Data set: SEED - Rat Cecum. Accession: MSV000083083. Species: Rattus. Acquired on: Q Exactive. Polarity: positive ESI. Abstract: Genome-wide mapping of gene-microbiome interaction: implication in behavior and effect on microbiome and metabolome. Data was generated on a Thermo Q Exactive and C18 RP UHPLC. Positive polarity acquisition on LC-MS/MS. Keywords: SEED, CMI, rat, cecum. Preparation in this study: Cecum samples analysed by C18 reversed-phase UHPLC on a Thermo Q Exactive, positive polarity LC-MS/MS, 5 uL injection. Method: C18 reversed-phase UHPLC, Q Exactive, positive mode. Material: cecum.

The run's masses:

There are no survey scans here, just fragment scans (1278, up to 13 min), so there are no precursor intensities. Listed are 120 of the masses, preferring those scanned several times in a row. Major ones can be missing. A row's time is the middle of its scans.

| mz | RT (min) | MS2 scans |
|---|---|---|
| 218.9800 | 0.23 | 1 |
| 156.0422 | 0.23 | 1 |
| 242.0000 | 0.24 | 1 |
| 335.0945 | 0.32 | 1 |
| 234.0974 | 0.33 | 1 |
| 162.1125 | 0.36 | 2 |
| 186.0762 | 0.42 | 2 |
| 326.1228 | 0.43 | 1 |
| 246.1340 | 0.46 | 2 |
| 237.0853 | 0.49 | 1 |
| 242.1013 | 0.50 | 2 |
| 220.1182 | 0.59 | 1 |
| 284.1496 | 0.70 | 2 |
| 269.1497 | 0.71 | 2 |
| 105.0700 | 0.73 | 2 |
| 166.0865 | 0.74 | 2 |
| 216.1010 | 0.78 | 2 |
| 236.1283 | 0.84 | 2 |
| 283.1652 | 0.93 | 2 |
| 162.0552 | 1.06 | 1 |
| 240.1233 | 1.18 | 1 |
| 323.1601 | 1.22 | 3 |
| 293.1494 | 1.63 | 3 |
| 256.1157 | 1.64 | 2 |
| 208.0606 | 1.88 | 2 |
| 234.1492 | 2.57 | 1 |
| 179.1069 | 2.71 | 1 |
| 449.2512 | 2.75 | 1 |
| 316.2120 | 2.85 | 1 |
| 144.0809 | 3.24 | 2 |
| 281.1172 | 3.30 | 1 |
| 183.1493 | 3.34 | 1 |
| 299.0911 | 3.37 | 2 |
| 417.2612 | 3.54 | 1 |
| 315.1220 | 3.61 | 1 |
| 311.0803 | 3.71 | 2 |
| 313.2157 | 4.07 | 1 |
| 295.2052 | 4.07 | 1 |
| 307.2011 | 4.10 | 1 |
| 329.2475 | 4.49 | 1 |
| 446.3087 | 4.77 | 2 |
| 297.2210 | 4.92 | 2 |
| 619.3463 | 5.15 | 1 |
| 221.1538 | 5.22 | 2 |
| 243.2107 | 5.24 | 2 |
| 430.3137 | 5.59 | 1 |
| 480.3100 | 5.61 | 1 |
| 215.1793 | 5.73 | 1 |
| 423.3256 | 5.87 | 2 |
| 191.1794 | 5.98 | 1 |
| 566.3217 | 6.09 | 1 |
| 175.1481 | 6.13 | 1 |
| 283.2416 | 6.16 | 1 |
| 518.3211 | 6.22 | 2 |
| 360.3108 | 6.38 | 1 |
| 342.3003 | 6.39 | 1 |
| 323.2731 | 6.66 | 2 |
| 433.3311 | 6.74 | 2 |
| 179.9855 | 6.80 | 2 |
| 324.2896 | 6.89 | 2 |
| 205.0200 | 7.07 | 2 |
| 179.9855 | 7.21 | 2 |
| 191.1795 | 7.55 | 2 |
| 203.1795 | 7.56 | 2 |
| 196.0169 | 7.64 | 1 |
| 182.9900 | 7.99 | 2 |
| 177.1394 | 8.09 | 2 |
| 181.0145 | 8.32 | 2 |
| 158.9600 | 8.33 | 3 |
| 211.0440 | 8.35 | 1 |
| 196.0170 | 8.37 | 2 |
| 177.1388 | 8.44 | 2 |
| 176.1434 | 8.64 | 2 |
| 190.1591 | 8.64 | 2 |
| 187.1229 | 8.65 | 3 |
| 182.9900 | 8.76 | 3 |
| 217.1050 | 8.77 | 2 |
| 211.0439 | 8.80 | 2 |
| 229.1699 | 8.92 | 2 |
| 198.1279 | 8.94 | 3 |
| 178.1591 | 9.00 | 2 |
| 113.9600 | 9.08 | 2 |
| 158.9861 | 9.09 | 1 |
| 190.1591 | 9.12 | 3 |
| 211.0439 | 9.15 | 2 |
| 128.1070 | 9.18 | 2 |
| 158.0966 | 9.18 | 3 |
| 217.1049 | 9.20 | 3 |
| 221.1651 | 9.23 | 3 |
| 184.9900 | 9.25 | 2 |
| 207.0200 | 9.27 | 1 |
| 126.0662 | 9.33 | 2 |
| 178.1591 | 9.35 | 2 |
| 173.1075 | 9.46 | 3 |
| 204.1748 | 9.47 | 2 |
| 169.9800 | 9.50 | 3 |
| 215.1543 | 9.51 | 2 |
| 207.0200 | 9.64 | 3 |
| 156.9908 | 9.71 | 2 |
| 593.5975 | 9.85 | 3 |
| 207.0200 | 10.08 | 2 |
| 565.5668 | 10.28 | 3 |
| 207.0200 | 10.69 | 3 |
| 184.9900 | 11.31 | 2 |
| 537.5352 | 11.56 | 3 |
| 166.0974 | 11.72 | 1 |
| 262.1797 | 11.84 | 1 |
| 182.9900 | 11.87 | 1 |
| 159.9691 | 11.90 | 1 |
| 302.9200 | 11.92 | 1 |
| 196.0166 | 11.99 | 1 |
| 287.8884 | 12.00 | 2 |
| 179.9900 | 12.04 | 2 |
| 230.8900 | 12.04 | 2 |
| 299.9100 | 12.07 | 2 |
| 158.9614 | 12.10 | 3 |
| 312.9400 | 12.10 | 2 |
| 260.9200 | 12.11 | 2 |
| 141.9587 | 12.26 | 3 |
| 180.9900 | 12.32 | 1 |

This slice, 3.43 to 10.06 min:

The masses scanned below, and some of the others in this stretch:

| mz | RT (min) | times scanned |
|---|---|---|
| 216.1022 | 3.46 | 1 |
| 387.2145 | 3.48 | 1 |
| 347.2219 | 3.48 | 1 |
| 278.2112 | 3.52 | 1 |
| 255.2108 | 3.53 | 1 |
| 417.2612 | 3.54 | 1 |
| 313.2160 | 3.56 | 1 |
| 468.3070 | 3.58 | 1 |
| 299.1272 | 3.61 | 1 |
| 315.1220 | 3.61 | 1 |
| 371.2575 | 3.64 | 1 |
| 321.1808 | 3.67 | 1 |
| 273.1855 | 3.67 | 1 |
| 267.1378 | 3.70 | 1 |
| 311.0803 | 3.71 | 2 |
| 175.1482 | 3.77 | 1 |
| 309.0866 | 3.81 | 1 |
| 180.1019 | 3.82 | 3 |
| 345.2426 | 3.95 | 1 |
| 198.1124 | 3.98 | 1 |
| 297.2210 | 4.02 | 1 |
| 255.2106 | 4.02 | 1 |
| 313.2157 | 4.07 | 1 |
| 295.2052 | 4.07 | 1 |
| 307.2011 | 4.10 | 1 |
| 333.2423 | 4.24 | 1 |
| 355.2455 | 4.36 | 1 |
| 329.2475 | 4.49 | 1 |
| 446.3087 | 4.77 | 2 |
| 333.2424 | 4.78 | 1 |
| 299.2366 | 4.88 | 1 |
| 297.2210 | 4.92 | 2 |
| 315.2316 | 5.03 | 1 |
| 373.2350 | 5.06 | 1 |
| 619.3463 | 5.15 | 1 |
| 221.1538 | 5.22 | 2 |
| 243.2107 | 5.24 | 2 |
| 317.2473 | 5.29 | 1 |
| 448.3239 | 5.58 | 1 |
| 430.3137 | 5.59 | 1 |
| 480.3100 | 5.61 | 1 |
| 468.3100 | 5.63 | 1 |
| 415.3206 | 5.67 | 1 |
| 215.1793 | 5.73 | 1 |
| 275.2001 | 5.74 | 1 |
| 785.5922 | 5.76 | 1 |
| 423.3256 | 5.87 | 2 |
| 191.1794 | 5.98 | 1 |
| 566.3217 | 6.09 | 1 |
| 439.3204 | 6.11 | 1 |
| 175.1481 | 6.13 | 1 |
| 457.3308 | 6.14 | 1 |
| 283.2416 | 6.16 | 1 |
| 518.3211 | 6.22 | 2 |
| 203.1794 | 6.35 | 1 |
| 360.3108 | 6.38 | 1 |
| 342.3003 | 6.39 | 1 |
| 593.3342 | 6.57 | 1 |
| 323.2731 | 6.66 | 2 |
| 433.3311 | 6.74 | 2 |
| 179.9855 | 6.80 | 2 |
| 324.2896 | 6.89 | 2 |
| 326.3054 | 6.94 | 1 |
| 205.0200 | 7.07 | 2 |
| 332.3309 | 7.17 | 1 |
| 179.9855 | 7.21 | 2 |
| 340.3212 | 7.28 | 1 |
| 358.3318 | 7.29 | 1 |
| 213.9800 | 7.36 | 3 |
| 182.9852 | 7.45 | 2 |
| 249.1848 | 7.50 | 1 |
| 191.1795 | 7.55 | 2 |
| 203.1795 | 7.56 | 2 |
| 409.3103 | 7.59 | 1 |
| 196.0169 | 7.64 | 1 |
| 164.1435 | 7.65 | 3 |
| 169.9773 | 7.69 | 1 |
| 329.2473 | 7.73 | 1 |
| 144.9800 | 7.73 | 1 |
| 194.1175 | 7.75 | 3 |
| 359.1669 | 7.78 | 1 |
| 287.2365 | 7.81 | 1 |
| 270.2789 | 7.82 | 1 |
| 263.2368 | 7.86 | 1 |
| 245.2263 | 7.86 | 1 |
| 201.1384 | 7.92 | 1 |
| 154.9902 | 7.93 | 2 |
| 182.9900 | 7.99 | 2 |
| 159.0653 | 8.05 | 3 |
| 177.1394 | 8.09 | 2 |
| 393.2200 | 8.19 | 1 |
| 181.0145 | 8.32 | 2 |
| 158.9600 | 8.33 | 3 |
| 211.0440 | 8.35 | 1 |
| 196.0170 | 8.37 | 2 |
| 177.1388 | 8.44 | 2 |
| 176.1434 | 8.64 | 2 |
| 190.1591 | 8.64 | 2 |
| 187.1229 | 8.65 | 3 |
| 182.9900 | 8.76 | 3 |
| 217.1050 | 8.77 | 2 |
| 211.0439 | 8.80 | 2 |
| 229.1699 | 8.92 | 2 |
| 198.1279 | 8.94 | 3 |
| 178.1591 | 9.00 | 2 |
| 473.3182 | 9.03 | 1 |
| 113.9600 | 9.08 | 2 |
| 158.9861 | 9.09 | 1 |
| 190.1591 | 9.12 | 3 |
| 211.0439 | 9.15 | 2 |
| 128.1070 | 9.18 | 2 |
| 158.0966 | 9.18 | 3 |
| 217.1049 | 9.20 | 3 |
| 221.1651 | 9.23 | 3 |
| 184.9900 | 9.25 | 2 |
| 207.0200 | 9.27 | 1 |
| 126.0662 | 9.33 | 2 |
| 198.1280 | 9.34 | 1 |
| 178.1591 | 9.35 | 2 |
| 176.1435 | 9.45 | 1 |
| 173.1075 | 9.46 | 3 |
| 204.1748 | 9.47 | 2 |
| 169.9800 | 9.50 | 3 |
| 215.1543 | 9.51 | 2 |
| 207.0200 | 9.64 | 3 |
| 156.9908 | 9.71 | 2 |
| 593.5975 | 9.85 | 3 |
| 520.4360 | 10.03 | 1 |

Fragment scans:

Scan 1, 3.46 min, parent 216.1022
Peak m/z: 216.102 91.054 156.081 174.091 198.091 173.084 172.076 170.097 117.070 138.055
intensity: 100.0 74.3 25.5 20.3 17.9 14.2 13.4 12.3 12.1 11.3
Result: Ion formula C13H14NO2+; adduct and structure open. Confidence 0.99.
Fragment ions: 91.054 = C7H7+ loss of C6H7NO2; 117.070 = C9H9+ loss of C4H5NO2; 138.055 = C7H8NO2+ loss of C6H6; 156.081 = C11H10N+ loss of C2H4O2; 170.097 = C12H12N+ loss of CH2O2; 172.076 = C11H10NO+ loss of C2H4O; 173.084 = C11H11NO+•; 174.091 = C11H12NO+ loss of C2H2O; 198.091 = C13H12NO+ loss of H2O; 216.102 = C13H14NO2+ (precursor)

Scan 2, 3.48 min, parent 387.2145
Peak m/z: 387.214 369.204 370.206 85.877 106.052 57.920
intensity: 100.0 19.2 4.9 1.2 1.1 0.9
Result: Ion formula C21H32NaO5+; adduct and structure open. Confidence 0.96.
Structure candidates for C21H32O5 [M+Na]+, most likely first: CCC=CCC(O)C=CC1C(O)CC2OC(=CCCCCC(=O)O)CC21 24%; CCCCCC(O)C=CC1C(O)CC2CC(=CCCCC(=O)O)C(=O)C21 4%; CC(C)=CCCC(O)C=CC1C(O)CC(=O)C1CC=CCCCC(=O)O 3%; something else 69%
Fragment ions: 369.204 = C21H30NaO4+ loss of H2O; 387.214 = C21H32NaO5+ (precursor)

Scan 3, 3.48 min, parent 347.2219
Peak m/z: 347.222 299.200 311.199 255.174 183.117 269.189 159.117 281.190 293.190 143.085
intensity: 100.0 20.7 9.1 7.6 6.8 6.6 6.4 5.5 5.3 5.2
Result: Ion formula C21H31O4+; adduct and structure open. Confidence 0.99.
Fragment ions: 143.085 = C11H11+; 159.117 = C12H15+ loss of C9H16O4; 183.117 = C14H15+ loss of C7H16O4; 255.174 = C18H23O+ loss of C3H8O3; 269.189 = C19H25O+ loss of C2H6O3; 281.190 = C20H25O+; 293.190 = C21H25O+ loss of 3 H2O; 299.200 = C20H27O2+ loss of CH4O2; 347.222 = C21H31O4+ (precursor)

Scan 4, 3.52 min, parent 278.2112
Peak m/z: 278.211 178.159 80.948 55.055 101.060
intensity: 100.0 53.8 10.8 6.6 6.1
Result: Ion formula C17H28NO2+; adduct and structure open. Confidence 1.00.
Fragment ions: 55.055 = C4H7+; 101.060 = C5H9O2+ loss of C12H19N; 178.159 = C12H20N+ loss of C5H8O2; 278.211 = C17H28NO2+ (precursor)

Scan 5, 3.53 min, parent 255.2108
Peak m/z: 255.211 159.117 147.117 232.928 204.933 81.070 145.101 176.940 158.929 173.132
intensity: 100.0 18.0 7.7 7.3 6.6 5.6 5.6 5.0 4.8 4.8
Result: Ion formula C19H27+; adduct and structure open. Confidence 1.00.
Structure candidates for C19H30O2 [M+H-2H2O]+, most likely first: CC12C=CCC1C1C(O)CC3CC(O)CCC3(C)C1CC2 7%; CC12C=CC3C(CCC4CC(O)CCC43C)C1CCC2O 5%; Cetadiol, CC12CCC3C(CC=C4CC(O)CCC43C)C1CC(O)C2 3%; something else 85%
Fragment ions: 81.070 = C6H9+ loss of C13H18; 145.101 = C11H13+ loss of C8H14; 147.117 = C11H15+ loss of C8H12; 159.117 = C12H15+ loss of C7H12; 173.132 = C13H17+ loss of C6H10; 255.211 = C19H27+ (precursor)

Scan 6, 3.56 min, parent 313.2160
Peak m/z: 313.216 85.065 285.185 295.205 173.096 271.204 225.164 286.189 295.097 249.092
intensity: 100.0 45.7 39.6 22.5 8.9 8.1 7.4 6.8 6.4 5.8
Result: Ion formula C21H29O2+; adduct and structure open. Confidence 0.99. Likely class: Steroids and steroid derivatives.
Fragment ions: 85.065 = C5H9O+; 173.096 = C12H13O+ loss of C9H16O; 225.164 = C17H21+ loss of C4H8O2; 285.185 = C19H25O2+ loss of C2H4; 295.205 = C21H27O+ loss of H2O; 313.216 = C21H29O2+ (precursor)

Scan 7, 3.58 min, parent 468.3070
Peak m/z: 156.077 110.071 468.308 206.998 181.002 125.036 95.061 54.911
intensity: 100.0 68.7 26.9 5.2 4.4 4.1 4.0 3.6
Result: Ion formula C24H42N3O6+; adduct and structure open. Confidence 1.00. Likely class: Carboxylic acids and derivatives.
Fragment ions: 110.071 = C5H8N3+; 156.077 = C6H10N3O2+; 468.308 = C24H42N3O6+ (precursor)

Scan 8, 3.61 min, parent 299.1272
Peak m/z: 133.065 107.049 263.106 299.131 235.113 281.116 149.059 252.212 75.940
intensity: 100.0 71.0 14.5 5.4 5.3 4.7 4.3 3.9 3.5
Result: Enterolactone, C18H18O4, [M+H]+, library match (level 2). SMILES c1c(O)cccc1CC1C(=O)OCC1Cc1cccc(O)c1. (Furanoid lignans).
Fragment ions: 107.049 = C7H7O+ loss of C11H12O3; 133.065 = C9H9O+ loss of C9H10O3; 149.059 = C9H9O2+ loss of C9H10O2; 235.113 = C17H15O+ loss of CH2O2 + H2O; 299.131 = C18H19O4+ (precursor)

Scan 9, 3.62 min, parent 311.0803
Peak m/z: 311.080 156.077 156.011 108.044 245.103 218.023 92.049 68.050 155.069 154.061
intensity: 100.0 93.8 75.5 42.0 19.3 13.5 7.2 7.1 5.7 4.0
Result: Putatively Sulfadimethoxine (C12H14N4O4S, [M+H]+): c1c(NS(=O)(=O)c2ccc(N)cc2)nc(OC)nc1OC The isomer Sulfadoxine (COc1ncnc(NS(=O)(=O)c2ccc(N)cc2)c1OC) fits about as well. Belongs to Benzenoids > Benzene and substituted derivatives.
Fragment ions: 92.049 = C6H6N+; 108.044 = C6H6NO+; 154.061 = C6H8N3O2+ loss of C6H7NO2S; 156.011 = C6H6NO2S+ loss of C6H9N3O2; 156.077 = C6H10N3O2+ loss of C6H5NO2S; 218.023 = C6H8N3O4S+ loss of C6H7N; 245.103 = C12H13N4O2+ loss of H2O2S; 311.080 = C12H15N4O4S+ (precursor)

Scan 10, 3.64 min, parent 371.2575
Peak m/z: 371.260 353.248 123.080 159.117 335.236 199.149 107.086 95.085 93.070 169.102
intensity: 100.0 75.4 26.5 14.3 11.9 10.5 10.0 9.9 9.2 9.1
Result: Ion formula C24H35O3+; adduct and structure open. Confidence 1.00.
Fragment ions: 93.070 = C7H9+; 95.085 = C7H11+; 107.086 = C8H11+; 123.080 = C8H11O+; 159.117 = C12H15+; 169.102 = C13H13+; 199.149 = C15H19+ loss of C9H16O3; 353.248 = C24H33O2+ loss of H2O; 371.260 = C24H35O3+ (precursor)

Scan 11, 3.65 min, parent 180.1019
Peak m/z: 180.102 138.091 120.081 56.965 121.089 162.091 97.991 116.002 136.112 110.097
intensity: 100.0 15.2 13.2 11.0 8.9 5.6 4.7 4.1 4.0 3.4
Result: Ion formula C10H14NO2+; adduct and structure open. Confidence 0.99.
Fragment ions: 110.097 = C7H12N+ loss of C3H2O2; 120.081 = C8H10N+ loss of C2H4O2; 121.089 = C8H11N+•; 136.112 = C9H14N+ loss of CO2; 138.091 = C8H12NO+ loss of C2H2O; 162.091 = C10H12NO+ loss of H2O; 180.102 = C10H14NO2+ (precursor)

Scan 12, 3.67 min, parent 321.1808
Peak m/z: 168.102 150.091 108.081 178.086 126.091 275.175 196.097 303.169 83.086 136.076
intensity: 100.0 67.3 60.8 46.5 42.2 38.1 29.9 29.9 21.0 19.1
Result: Likely formula C17H24N2O4 ([M+H]+, ion C17H25N2O4+). Confidence 0.92.
Fragment ions: 83.086 = C6H11+; 108.081 = C7H10N+; 126.091 = C7H12NO+ loss of C10H13NO3; 136.076 = C8H10NO+ loss of C9H15NO3; 150.091 = C9H12NO+ loss of C8H13NO3; 168.102 = C9H14NO2+ loss of C8H11NO2; 178.086 = C10H12NO2+ loss of C7H13NO2; 196.097 = C10H14NO3+ loss of C7H11NO; 275.175 = C16H23N2O2+ loss of CH2O2

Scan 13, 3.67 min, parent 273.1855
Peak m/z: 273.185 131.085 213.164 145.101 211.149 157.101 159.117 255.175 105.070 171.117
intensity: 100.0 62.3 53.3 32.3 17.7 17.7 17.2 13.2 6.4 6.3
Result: Ion formula C18H25O2+; adduct and structure open. Confidence 1.00.
Fragment ions: 105.070 = C8H9+ loss of C10H16O2; 131.085 = C10H11+ loss of C8H14O2; 145.101 = C11H13+ loss of C7H12O2; 157.101 = C12H13+ loss of C6H12O2; 159.117 = C12H15+ loss of C6H10O2; 171.117 = C13H15+ loss of C5H10O2; 211.149 = C16H19+ loss of C2H6O2; 213.164 = C16H21+ loss of C2H4O2; 255.175 = C18H23O+ loss of H2O; 273.185 = C18H25O2+ (precursor)

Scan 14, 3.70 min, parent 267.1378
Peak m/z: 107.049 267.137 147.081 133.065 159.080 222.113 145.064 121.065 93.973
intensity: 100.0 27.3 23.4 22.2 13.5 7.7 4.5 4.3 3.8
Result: Ion formula C18H19O2+; adduct and structure open. Confidence 1.00.
Fragment ions: 107.049 = C7H7O+ loss of C11H12O; 121.065 = C8H9O+ loss of C10H10O; 133.065 = C9H9O+ loss of C9H10O; 145.064 = C10H9O+ loss of C8H10O; 147.081 = C10H11O+ loss of C8H8O; 159.080 = C11H11O+ loss of C7H8O; 267.137 = C18H19O2+ (precursor)

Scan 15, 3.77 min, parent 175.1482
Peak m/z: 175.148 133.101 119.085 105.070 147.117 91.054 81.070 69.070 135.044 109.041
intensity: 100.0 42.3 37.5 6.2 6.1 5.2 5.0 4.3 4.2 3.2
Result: Ion formula C13H19+; adduct and structure open. Confidence 1.00.
Structure candidates for C13H20O [M+H-H2O]+, most likely first: 2,5,5-trimethyl-1,3,6,7-tetrahydronaphthalen-2-ol, CC1(O)CC=C2C(=CCCC2(C)C)C1 12%; CC1=CC2=CC(O)CC(C)(C)C2CC1 (in silico) 3%; something else 85%
Fragment ions: 69.070 = C5H9+ loss of C8H10; 81.070 = C6H9+ loss of C7H10; 91.054 = C7H7+ loss of C6H12; 105.070 = C8H9+ loss of C5H10; 119.085 = C9H11+ loss of C4H8; 133.101 = C10H13+ loss of C3H6; 147.117 = C11H15+ loss of C2H4; 175.148 = C13H19+ (precursor)

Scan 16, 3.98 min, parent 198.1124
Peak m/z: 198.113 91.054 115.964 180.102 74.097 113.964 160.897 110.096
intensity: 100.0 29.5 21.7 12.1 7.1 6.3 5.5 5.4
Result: Likely formula C10H15NO3 ([M+H]+, ion C10H16NO3+). Confidence 0.96. Likely class: Benzene and substituted derivatives.
Structure candidates for C10H15NO3 [M+H]+, most likely first: Desglymidodrine, COc1ccc(OC)c(C(O)CN)c1 46%; something else 54%
Fragment ions: 74.097 = C4H12N+ loss of C6H4O3; 91.054 = C7H7+ loss of C3H9NO3; 110.096 = C7H12N+ loss of C3H4O3; 180.102 = C10H14NO2+ loss of H2O; 198.113 = C10H16NO3+ (precursor)

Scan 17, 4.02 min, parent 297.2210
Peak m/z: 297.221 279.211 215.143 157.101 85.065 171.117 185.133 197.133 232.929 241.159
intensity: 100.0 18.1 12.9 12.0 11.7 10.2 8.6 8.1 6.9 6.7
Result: Ion formula C21H29O+; adduct and structure open. Confidence 0.96.
Fragment ions: 85.065 = C5H9O+; 157.101 = C12H13+ loss of C9H16O; 171.117 = C13H15+ loss of C8H14O; 185.133 = C14H17+ loss of C7H12O; 197.133 = C15H17+ loss of C6H12O; 215.143 = C15H19O+ loss of C6H10; 241.159 = C17H21O+ loss of C4H8; 279.211 = C21H27+ loss of H2O; 297.221 = C21H29O+ (precursor)

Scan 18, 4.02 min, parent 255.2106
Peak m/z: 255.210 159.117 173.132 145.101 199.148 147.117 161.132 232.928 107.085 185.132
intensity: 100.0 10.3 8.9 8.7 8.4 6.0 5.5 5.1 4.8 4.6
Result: Ion formula C19H27+; adduct and structure open. Confidence 1.00. Likely class: Steroids and steroid derivatives.
Fragment ions: 107.085 = C8H11+ loss of C11H16; 145.101 = C11H13+ loss of C8H14; 147.117 = C11H15+ loss of C8H12; 159.117 = C12H15+ loss of C7H12; 161.132 = C12H17+ loss of C7H10; 173.132 = C13H17+ loss of C6H10; 185.132 = C14H17+ loss of C5H10; 199.148 = C15H19+ loss of C4H8; 255.210 = C19H27+ (precursor)

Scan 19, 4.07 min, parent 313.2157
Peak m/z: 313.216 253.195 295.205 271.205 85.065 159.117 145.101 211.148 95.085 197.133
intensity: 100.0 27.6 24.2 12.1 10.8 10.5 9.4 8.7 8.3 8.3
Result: Ion formula C21H29O2+; adduct and structure open. Confidence 1.00.
Fragment ions: 85.065 = C5H9O+; 95.085 = C7H11+; 145.101 = C11H13+ loss of C10H16O2; 159.117 = C12H15+ loss of C9H14O2; 197.133 = C15H17+ loss of C6H12O2; 211.148 = C16H19+ loss of C5H10O2; 253.195 = C19H25+ loss of C2H4O2; 271.205 = C19H27O+ loss of C2H2O; 295.205 = C21H27O+ loss of H2O; 313.216 = C21H29O2+ (precursor)

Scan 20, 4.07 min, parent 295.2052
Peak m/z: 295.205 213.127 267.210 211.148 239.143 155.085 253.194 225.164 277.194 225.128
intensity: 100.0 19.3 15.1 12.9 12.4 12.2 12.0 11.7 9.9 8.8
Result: Ion formula C21H27O+; adduct and structure open. Confidence 0.92.
Fragment ions: 155.085 = C12H11+ loss of C9H16O; 211.148 = C16H19+ loss of C5H8O; 213.127 = C15H17O+ loss of C6H10; 225.128 = C16H17O+ loss of C5H10; 225.164 = C17H21+ loss of C4H6O; 239.143 = C17H19O+ loss of C4H8; 253.194 = C19H25+ loss of C2H2O; 267.210 = C20H27+ loss of CO; 295.205 = C21H27O+ (precursor)

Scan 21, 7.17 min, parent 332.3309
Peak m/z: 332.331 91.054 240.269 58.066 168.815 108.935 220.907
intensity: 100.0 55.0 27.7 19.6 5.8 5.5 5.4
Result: Benzyl-dimethyl-tetradecylammonium, CCCCCCCCCCCCCC[N+](C)(C)Cc1ccccc1 or a close isomer (C23H42N, [M]+). Confidence 0.95. Likely class: Benzene and substituted derivatives.
Fragment ions: 58.066 = C3H8N+; 91.054 = C7H7+; 240.269 = C16H34N+ loss of C7H8; 332.331 = C23H42N+ (precursor)

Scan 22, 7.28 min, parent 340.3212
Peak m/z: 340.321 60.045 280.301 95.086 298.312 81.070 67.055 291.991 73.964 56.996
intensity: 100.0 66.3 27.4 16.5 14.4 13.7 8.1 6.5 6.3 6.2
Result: Ion formula C21H42NO2+; adduct and structure open. Confidence 1.00. Likely class: Carboxylic acids and derivatives.
Fragment ions: 60.045 = C2H6NO+; 67.055 = C5H7+; 81.070 = C6H9+; 95.086 = C7H11+; 280.301 = C19H38N+ loss of C2H4O2; 340.321 = C21H42NO2+ (precursor)

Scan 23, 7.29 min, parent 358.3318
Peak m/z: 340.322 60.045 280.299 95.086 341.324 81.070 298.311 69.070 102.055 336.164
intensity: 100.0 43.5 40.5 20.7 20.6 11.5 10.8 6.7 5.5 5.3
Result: Lipid Cer 21:0;O2 (C21H43NO3, [M+H]+); chains and positions are not fixed. Confidence 0.96.
Fragment ions: 60.045 = C2H6NO+; 69.070 = C5H9+; 81.070 = C6H9+; 95.086 = C7H11+; 102.055 = C4H8NO2+; 280.299 = C19H38N+ loss of C2H6O3; 298.311 = C19H40NO+ loss of C2H4O2; 340.322 = C21H42NO2+ loss of H2O

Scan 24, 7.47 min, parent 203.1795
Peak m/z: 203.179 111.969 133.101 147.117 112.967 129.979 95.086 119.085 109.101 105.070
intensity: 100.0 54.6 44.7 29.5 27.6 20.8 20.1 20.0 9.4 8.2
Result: Ion formula C15H23+; adduct and structure open. Confidence 1.00.
Fragment ions: 95.086 = C7H11+ loss of C8H12; 105.070 = C8H9+ loss of C7H14; 109.101 = C8H13+ loss of C7H10; 119.085 = C9H11+ loss of C6H12; 133.101 = C10H13+ loss of C5H10; 147.117 = C11H15+ loss of C4H8; 203.179 = C15H23+ (precursor)

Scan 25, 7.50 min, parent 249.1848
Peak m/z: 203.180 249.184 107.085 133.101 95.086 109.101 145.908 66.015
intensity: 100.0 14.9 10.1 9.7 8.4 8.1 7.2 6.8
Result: Likely formula C16H24O2 ([M+H]+, ion C16H25O2+). Confidence 0.91.
Structure candidates for C16H24O2 [M+H]+, most likely first: CC1(C)CCCC2(C)C3CCOC(=O)C3=CCC12 6%; CC1=CCC2C(C)(C)CCCC23C(=O)OCCC13 4%; CC(C)C1CCC2(C)C(C)CC=C3C(=O)OC1C32 3%; something else 87%
Fragment ions: 95.086 = C7H11+ loss of C9H14O2; 107.085 = C8H11+ loss of C8H14O2; 109.101 = C8H13+ loss of C8H12O2; 133.101 = C10H13+ loss of C6H12O2; 203.180 = C15H23+ loss of CH2O2; 249.184 = C16H25O2+ (precursor)

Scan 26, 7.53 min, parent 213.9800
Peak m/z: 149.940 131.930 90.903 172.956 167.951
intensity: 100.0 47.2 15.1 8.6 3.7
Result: Reads as inorganic or metal-containing ion. Confidence 0.80.

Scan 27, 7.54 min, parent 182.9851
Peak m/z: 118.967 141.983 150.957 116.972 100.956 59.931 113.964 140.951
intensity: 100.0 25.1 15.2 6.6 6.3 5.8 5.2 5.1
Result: Reads as inorganic or metal-containing ion. Confidence 0.80.

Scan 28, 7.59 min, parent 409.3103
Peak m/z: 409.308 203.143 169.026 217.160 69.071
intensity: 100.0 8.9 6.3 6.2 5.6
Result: Ion formula probably C28H41O2+. Confidence 0.85.
Structure candidates for C28H40O2 [M+H]+, most likely first: CC(C)(C)C1=CC2CCCCC2C(c2c(O)c(C(C)(C)C)cc3c2CCCC3)=C1O 12%; CC1CC(=O)CC2(C)C1CCC1(C)C2CC=C2C3=C(CCC(C)(C)C3=O)CCC21C 6%; CCc1cc(C2(c3cc(CC)c(OC)c(CC)c3)CCCCC2)cc(CC)c1OC 5%; CC(C)=CC(=C(C)C)c1ccc(OC(OC2CC3CC2C2CCCC32)C(C)C)cc1 4%; something else 73%
Fragment ions: 69.071 = C5H9+; 203.143 = C14H19O+; 409.308 = C28H41O2+ (precursor)

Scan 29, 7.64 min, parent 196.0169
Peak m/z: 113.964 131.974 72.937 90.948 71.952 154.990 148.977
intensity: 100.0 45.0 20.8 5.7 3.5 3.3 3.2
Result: Reads as inorganic or metal-containing ion. Confidence 0.80.

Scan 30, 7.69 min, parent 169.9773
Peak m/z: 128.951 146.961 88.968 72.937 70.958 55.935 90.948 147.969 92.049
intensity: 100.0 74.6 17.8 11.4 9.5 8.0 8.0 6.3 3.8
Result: Reads as inorganic or metal-containing ion. Confidence 0.80.

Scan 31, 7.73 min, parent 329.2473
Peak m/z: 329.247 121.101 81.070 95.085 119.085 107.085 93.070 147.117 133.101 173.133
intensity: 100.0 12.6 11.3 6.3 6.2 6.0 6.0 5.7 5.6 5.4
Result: Ion formula C22H33O2+; adduct and structure open. Confidence 1.00.
Fragment ions: 81.070 = C6H9+; 93.070 = C7H9+; 95.085 = C7H11+; 107.085 = C8H11+; 119.085 = C9H11+; 121.101 = C9H13+; 133.101 = C10H13+ loss of C12H20O2; 147.117 = C11H15+ loss of C11H18O2; 173.133 = C13H17+ loss of C9H16O2; 329.247 = C22H33O2+ (precursor)

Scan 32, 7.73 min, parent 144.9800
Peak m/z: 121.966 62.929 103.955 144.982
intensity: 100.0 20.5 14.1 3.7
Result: Reads as inorganic or metal-containing ion. A better scan would help confirm this. Confidence 0.78.

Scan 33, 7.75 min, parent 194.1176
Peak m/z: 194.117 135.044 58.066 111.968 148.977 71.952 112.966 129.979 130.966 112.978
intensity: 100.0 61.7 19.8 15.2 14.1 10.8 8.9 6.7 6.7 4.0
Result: Likely formula C11H16NO2 ([M]+, ion C11H16NO2+). Confidence 0.75.
Structure candidates for C11H16NO2 [M]+, most likely first: (4-carboxyphenyl)methyl-trimethylazanium, C[N+](C)(C)Cc1ccc(C(=O)O)cc1 53%; something else 47%
Fragment ions: 58.066 = C3H8N+ loss of C8H8O2; 135.044 = C8H7O2+ loss of C3H9N; 194.117 = C11H16NO2+ (precursor)

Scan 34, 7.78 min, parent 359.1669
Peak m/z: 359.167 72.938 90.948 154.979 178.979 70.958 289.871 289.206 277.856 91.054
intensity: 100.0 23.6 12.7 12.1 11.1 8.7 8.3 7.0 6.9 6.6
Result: Probably not a sample metabolite as such: iron adduct ion, FeC17H34NOCl+. A better scan would help confirm this. Confidence 0.73.

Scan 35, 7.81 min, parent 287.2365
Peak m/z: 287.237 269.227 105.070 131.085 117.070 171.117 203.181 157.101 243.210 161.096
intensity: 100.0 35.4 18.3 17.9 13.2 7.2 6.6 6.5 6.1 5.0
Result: Ion formula C20H31O+; adduct and structure open. Confidence 1.00.
Fragment ions: 105.070 = C8H9+ loss of C12H22O; 117.070 = C9H9+ loss of C11H22O; 131.085 = C10H11+ loss of C10H20O; 157.101 = C12H13+ loss of C8H18O; 161.096 = C11H13O+ loss of C9H18; 171.117 = C13H15+ loss of C7H16O; 269.227 = C20H29+ loss of H2O; 287.237 = C20H31O+ (precursor)

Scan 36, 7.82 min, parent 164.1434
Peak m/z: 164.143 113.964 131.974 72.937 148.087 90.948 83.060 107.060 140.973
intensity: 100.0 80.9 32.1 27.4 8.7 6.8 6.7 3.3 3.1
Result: Reads as inorganic or metal-containing ion. Confidence 0.80.

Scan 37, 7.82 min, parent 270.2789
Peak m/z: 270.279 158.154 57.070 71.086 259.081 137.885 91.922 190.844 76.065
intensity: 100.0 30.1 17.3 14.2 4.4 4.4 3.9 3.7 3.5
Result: Likely formula C17H35NO ([M+H]+, ion C17H36NO+). Confidence 0.95.
Structure candidates for C17H35NO [M+H]+, most likely first: N,N-bis(2-ethylhexyl)formamide, CCCCC(CC)CN(C=O)CC(CC)CCCC 28%; N,N-dioctylformamide, CCCCCCCCN(C=O)CCCCCCCC 6%; N-octylnonanamide, CCCCCCCCNC(=O)CCCCCCCC 4%; something else 62%
Fragment ions: 57.070 = C4H9+; 71.086 = C5H11+ loss of C12H25NO; 158.154 = C9H20NO+ loss of C8H16; 270.279 = C17H36NO+ (precursor)

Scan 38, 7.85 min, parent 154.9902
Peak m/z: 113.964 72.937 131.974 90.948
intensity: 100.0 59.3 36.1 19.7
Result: Reads as inorganic or metal-containing ion. Confidence 0.80.

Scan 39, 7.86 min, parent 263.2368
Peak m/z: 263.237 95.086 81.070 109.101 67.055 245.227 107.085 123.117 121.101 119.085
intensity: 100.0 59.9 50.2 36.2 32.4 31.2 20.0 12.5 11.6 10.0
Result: Ion formula C18H31O+; adduct and structure open. Confidence 1.00. Likely class: Fatty Acyls.
Fragment ions: 67.055 = C5H7+ loss of C13H24O; 81.070 = C6H9+ loss of C12H22O; 95.086 = C7H11+ loss of C11H20O; 107.085 = C8H11+ loss of C10H20O; 109.101 = C8H13+ loss of C10H18O; 119.085 = C9H11+ loss of C9H20O; 121.101 = C9H13+ loss of C9H18O; 123.117 = C9H15+ loss of C9H16O; 245.227 = C18H29+ loss of H2O; 263.237 = C18H31O+ (precursor)

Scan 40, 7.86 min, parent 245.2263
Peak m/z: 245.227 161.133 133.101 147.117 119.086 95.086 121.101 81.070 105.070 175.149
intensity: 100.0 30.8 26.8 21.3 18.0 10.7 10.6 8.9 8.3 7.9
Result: Ion formula C18H29+; adduct and structure open. Confidence 1.00.
Fragment ions: 81.070 = C6H9+ loss of C12H20; 95.086 = C7H11+ loss of C11H18; 105.070 = C8H9+ loss of C10H20; 119.086 = C9H11+ loss of C9H18; 121.101 = C9H13+ loss of C9H16; 133.101 = C10H13+ loss of C8H16; 147.117 = C11H15+ loss of C7H14; 161.133 = C12H17+ loss of C6H12; 175.149 = C13H19+ loss of C5H10; 245.227 = C18H29+ (precursor)

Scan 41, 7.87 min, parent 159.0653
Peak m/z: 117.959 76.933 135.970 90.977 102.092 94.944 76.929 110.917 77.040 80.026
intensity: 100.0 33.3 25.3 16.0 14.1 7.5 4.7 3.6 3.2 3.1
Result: Reads as inorganic or metal-containing ion. Confidence 0.80.

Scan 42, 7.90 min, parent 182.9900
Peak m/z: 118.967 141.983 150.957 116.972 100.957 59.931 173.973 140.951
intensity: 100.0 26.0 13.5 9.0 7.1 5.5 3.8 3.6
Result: Reads as inorganic or metal-containing ion. Confidence 0.80.

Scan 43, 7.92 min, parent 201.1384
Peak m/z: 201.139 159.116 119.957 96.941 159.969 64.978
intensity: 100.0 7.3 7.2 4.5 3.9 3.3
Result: Ion formula probably C13H17N2+.

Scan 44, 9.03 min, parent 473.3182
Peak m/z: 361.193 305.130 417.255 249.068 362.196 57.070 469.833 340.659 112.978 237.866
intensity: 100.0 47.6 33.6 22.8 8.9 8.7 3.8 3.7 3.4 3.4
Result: Likely formula C29H45O3P ([M+H]+, ion C29H46O3P+). Confidence 0.92.
Structure candidates for C29H45O3P [M+H]+, most likely first: CC(C)(C)c1ccc(OP(C)(=O)Oc2ccc(C(C)(C)C)cc2C(C)(C)C)c(C(C)(C)C)c1 25%; bis(2,4-ditert-butylphenyl) methyl phosphite, COP(Oc1ccc(C(C)(C)C)cc1C(C)(C)C)Oc1ccc(C(C)(C)C)cc1C(C)(C)C 14%; Cc1cc(C(C)(C)C)c(OP(O)Oc2ccc(C(C)(C)C)cc2C(C)(C)C)c(C(C)(C)C)c1 11%; something else 50%
Fragment ions: 57.070 = C4H9+; 249.068 = C13H14O3P+; 305.130 = C17H22O3P+ loss of C12H24; 361.193 = C21H30O3P+ loss of C8H16; 417.255 = C25H38O3P+ loss of C4H8

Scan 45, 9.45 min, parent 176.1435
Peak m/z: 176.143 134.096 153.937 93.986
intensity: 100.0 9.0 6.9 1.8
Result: Ion formula C12H18N+; adduct and structure open. Confidence 0.94.
Fragment ions: 134.096 = C9H12N+ loss of C3H6; 176.143 = C12H18N+ (precursor)

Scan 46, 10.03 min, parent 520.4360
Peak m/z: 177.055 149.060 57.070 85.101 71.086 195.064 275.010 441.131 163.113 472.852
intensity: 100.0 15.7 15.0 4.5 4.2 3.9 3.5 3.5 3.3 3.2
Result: Likely formula C32H54O4 ([M+NH4]+, ion C32H58NO4+). Confidence 0.97.
Fragment ions: 57.070 = C4H9+; 71.086 = C5H11+; 85.101 = C6H13+; 149.060 = C9H9O2+; 177.055 = C10H9O3+

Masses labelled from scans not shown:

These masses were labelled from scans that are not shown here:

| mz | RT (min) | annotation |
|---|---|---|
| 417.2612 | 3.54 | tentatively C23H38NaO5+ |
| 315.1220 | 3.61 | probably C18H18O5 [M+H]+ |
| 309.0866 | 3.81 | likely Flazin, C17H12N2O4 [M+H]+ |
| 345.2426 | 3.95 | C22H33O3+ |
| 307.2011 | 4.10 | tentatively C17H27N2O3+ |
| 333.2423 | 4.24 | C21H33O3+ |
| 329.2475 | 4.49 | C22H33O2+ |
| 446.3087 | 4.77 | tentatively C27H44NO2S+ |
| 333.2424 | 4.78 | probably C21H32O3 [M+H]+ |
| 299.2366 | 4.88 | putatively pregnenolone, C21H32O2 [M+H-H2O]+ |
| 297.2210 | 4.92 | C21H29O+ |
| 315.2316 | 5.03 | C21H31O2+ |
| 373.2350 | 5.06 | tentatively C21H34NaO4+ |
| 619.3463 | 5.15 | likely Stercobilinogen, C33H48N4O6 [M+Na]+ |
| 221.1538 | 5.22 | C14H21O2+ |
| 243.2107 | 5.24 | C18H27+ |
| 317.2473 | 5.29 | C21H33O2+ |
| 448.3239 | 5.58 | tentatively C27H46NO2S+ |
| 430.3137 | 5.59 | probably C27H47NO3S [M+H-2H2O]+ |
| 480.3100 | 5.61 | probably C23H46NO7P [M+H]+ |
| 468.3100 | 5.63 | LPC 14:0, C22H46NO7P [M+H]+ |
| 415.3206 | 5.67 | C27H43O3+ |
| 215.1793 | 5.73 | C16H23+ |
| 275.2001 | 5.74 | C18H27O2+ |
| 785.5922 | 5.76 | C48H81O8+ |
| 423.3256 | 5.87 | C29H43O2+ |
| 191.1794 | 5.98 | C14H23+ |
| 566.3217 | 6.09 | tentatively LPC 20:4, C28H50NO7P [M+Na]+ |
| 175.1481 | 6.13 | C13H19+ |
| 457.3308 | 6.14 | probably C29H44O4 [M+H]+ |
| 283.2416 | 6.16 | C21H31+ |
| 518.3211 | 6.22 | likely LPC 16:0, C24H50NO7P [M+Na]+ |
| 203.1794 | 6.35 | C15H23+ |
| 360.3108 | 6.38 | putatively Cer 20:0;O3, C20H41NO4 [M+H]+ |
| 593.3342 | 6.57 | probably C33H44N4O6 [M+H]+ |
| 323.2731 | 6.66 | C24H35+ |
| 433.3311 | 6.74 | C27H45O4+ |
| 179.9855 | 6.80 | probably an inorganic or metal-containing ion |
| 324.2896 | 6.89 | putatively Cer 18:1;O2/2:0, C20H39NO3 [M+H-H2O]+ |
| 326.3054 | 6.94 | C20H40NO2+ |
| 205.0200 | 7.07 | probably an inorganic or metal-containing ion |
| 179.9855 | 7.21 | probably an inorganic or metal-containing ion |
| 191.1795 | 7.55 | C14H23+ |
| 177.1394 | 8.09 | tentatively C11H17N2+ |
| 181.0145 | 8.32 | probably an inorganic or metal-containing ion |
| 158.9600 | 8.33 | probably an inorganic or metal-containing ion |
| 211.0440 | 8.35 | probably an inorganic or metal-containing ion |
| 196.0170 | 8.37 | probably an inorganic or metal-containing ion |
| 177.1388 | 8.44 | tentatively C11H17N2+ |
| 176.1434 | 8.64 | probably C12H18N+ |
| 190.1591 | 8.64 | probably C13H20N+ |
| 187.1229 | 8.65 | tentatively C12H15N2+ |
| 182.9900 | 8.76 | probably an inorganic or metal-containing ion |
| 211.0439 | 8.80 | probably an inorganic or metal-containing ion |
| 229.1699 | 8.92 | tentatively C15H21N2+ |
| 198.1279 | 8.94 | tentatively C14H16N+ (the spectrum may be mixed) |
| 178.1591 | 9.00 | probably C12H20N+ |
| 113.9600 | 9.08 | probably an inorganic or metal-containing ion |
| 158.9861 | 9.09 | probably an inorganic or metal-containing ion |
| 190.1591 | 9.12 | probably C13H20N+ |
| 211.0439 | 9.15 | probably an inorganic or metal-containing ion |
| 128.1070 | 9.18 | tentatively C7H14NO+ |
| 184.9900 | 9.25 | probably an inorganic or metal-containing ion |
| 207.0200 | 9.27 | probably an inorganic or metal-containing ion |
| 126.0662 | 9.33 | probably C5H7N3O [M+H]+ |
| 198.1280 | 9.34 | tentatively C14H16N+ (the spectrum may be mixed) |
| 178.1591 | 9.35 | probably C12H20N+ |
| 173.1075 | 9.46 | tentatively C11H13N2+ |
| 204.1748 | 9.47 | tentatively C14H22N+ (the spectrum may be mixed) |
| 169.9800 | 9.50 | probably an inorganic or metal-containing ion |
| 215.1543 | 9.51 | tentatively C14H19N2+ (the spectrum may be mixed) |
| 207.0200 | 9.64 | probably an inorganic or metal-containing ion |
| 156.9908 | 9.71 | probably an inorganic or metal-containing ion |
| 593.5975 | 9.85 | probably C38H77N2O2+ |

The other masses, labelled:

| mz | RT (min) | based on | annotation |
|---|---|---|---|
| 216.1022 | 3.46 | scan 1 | C13H14NO2+ |
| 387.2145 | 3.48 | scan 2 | C21H32NaO5+ |
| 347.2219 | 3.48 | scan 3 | C21H31O4+ |
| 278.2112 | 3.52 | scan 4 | C17H28NO2+ |
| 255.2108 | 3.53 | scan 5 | C19H27+ |
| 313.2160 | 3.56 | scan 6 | C21H29O2+ |
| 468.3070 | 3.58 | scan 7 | C24H42N3O6+ |
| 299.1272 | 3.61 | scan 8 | putatively Enterolactone, C18H18O4 [M+H]+ |
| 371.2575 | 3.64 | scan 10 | C24H35O3+ |
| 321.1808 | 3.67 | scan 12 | probably C17H24N2O4 [M+H]+ |
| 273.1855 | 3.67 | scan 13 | C18H25O2+ |
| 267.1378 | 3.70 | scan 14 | C18H19O2+ |
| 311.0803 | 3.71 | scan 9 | putatively Sulfadimethoxine or an isomer, C12H14N4O4S [M+H]+, often an added standard |
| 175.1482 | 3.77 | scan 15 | C13H19+ |
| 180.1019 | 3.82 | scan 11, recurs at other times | C10H14NO2+ (perhaps background, or a peak's tail) |
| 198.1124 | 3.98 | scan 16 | probably C10H15NO3 [M+H]+ |
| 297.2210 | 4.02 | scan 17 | C21H29O+ |
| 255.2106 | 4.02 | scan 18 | C19H27+ |
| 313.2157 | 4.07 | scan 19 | C21H29O2+ |
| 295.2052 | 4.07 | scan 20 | C21H27O+ |
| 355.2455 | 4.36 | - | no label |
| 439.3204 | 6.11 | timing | probably [M+H-H2O]+ of the molecule that gives 457.3308 (C29H44O4) |
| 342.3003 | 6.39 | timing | probably [M+H-H2O]+ of the molecule that gives 360.3108 (putatively Cer 20:0;O3) |
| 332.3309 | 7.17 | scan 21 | Benzyl-dimethyl-tetradecylammonium or an isomer, C23H42N [M]+, usually a lab contaminant |
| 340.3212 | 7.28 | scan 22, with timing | probably [M+H-H2O]+ of the molecule that gives 358.3318 (Cer 21:0;O2) |
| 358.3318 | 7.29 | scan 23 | Cer 21:0;O2, C21H43NO3 [M+H]+ |
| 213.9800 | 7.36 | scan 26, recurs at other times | probably an inorganic or metal-containing ion (perhaps background, or a peak's tail) |
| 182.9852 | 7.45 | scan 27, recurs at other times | probably an inorganic or metal-containing ion (perhaps background, or a peak's tail) |
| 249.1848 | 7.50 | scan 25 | probably C16H24O2 [M+H]+ |
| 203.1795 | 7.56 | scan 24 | C15H23+ |
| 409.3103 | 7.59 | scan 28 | tentatively C28H41O2+ |
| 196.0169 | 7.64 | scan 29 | probably an inorganic or metal-containing ion |
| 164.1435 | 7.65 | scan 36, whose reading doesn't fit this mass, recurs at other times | no label (perhaps background, or a peak's tail) |
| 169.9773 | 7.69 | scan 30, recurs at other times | probably an inorganic or metal-containing ion (perhaps background, or a peak's tail) |
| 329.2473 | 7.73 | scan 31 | C22H33O2+ |
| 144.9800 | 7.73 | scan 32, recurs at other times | probably an inorganic or metal-containing ion (perhaps background, or a peak's tail) |
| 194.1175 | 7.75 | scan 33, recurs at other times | probably C11H16NO2 [M]+ (perhaps background, or a peak's tail) |
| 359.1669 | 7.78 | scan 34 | probably an iron adduct ion |
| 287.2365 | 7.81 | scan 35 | C20H31O+ |
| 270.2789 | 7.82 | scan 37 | probably C17H35NO [M+H]+ |
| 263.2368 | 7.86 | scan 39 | C18H31O+ |
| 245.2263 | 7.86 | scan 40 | C18H29+ |
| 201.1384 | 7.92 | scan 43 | tentatively C13H17N2+ |
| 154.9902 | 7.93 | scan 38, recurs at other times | probably an inorganic or metal-containing ion (perhaps background, or a peak's tail) |
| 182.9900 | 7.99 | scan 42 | probably an inorganic or metal-containing ion |
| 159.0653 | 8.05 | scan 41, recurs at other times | probably an inorganic or metal-containing ion (perhaps background, or a peak's tail) |
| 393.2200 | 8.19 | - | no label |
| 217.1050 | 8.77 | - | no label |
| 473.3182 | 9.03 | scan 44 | probably C29H45O3P [M+H]+ |
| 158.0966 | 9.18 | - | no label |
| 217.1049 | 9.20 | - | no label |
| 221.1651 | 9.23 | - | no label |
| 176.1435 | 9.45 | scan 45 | C12H18N+ |
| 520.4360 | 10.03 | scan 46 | probably C32H54O4 [M+NH4]+ |

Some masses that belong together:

- At 6.14 min, 2 masses probably come from one molecule, C29H44O4: 457.3308 [M+H]+ and 439.3204 [M+H-H2O]+.
- At 6.38 min, 2 masses probably come from one molecule, putatively Cer 20:0;O3 (C20H41NO4): 360.3108 [M+H]+ and 342.3003 [M+H-H2O]+.
- At 7.29 min, 2 masses probably come from one molecule, Cer 21:0;O2 (C21H43NO3): 358.3318 [M+H]+ and 340.3212 [M+H-H2O]+.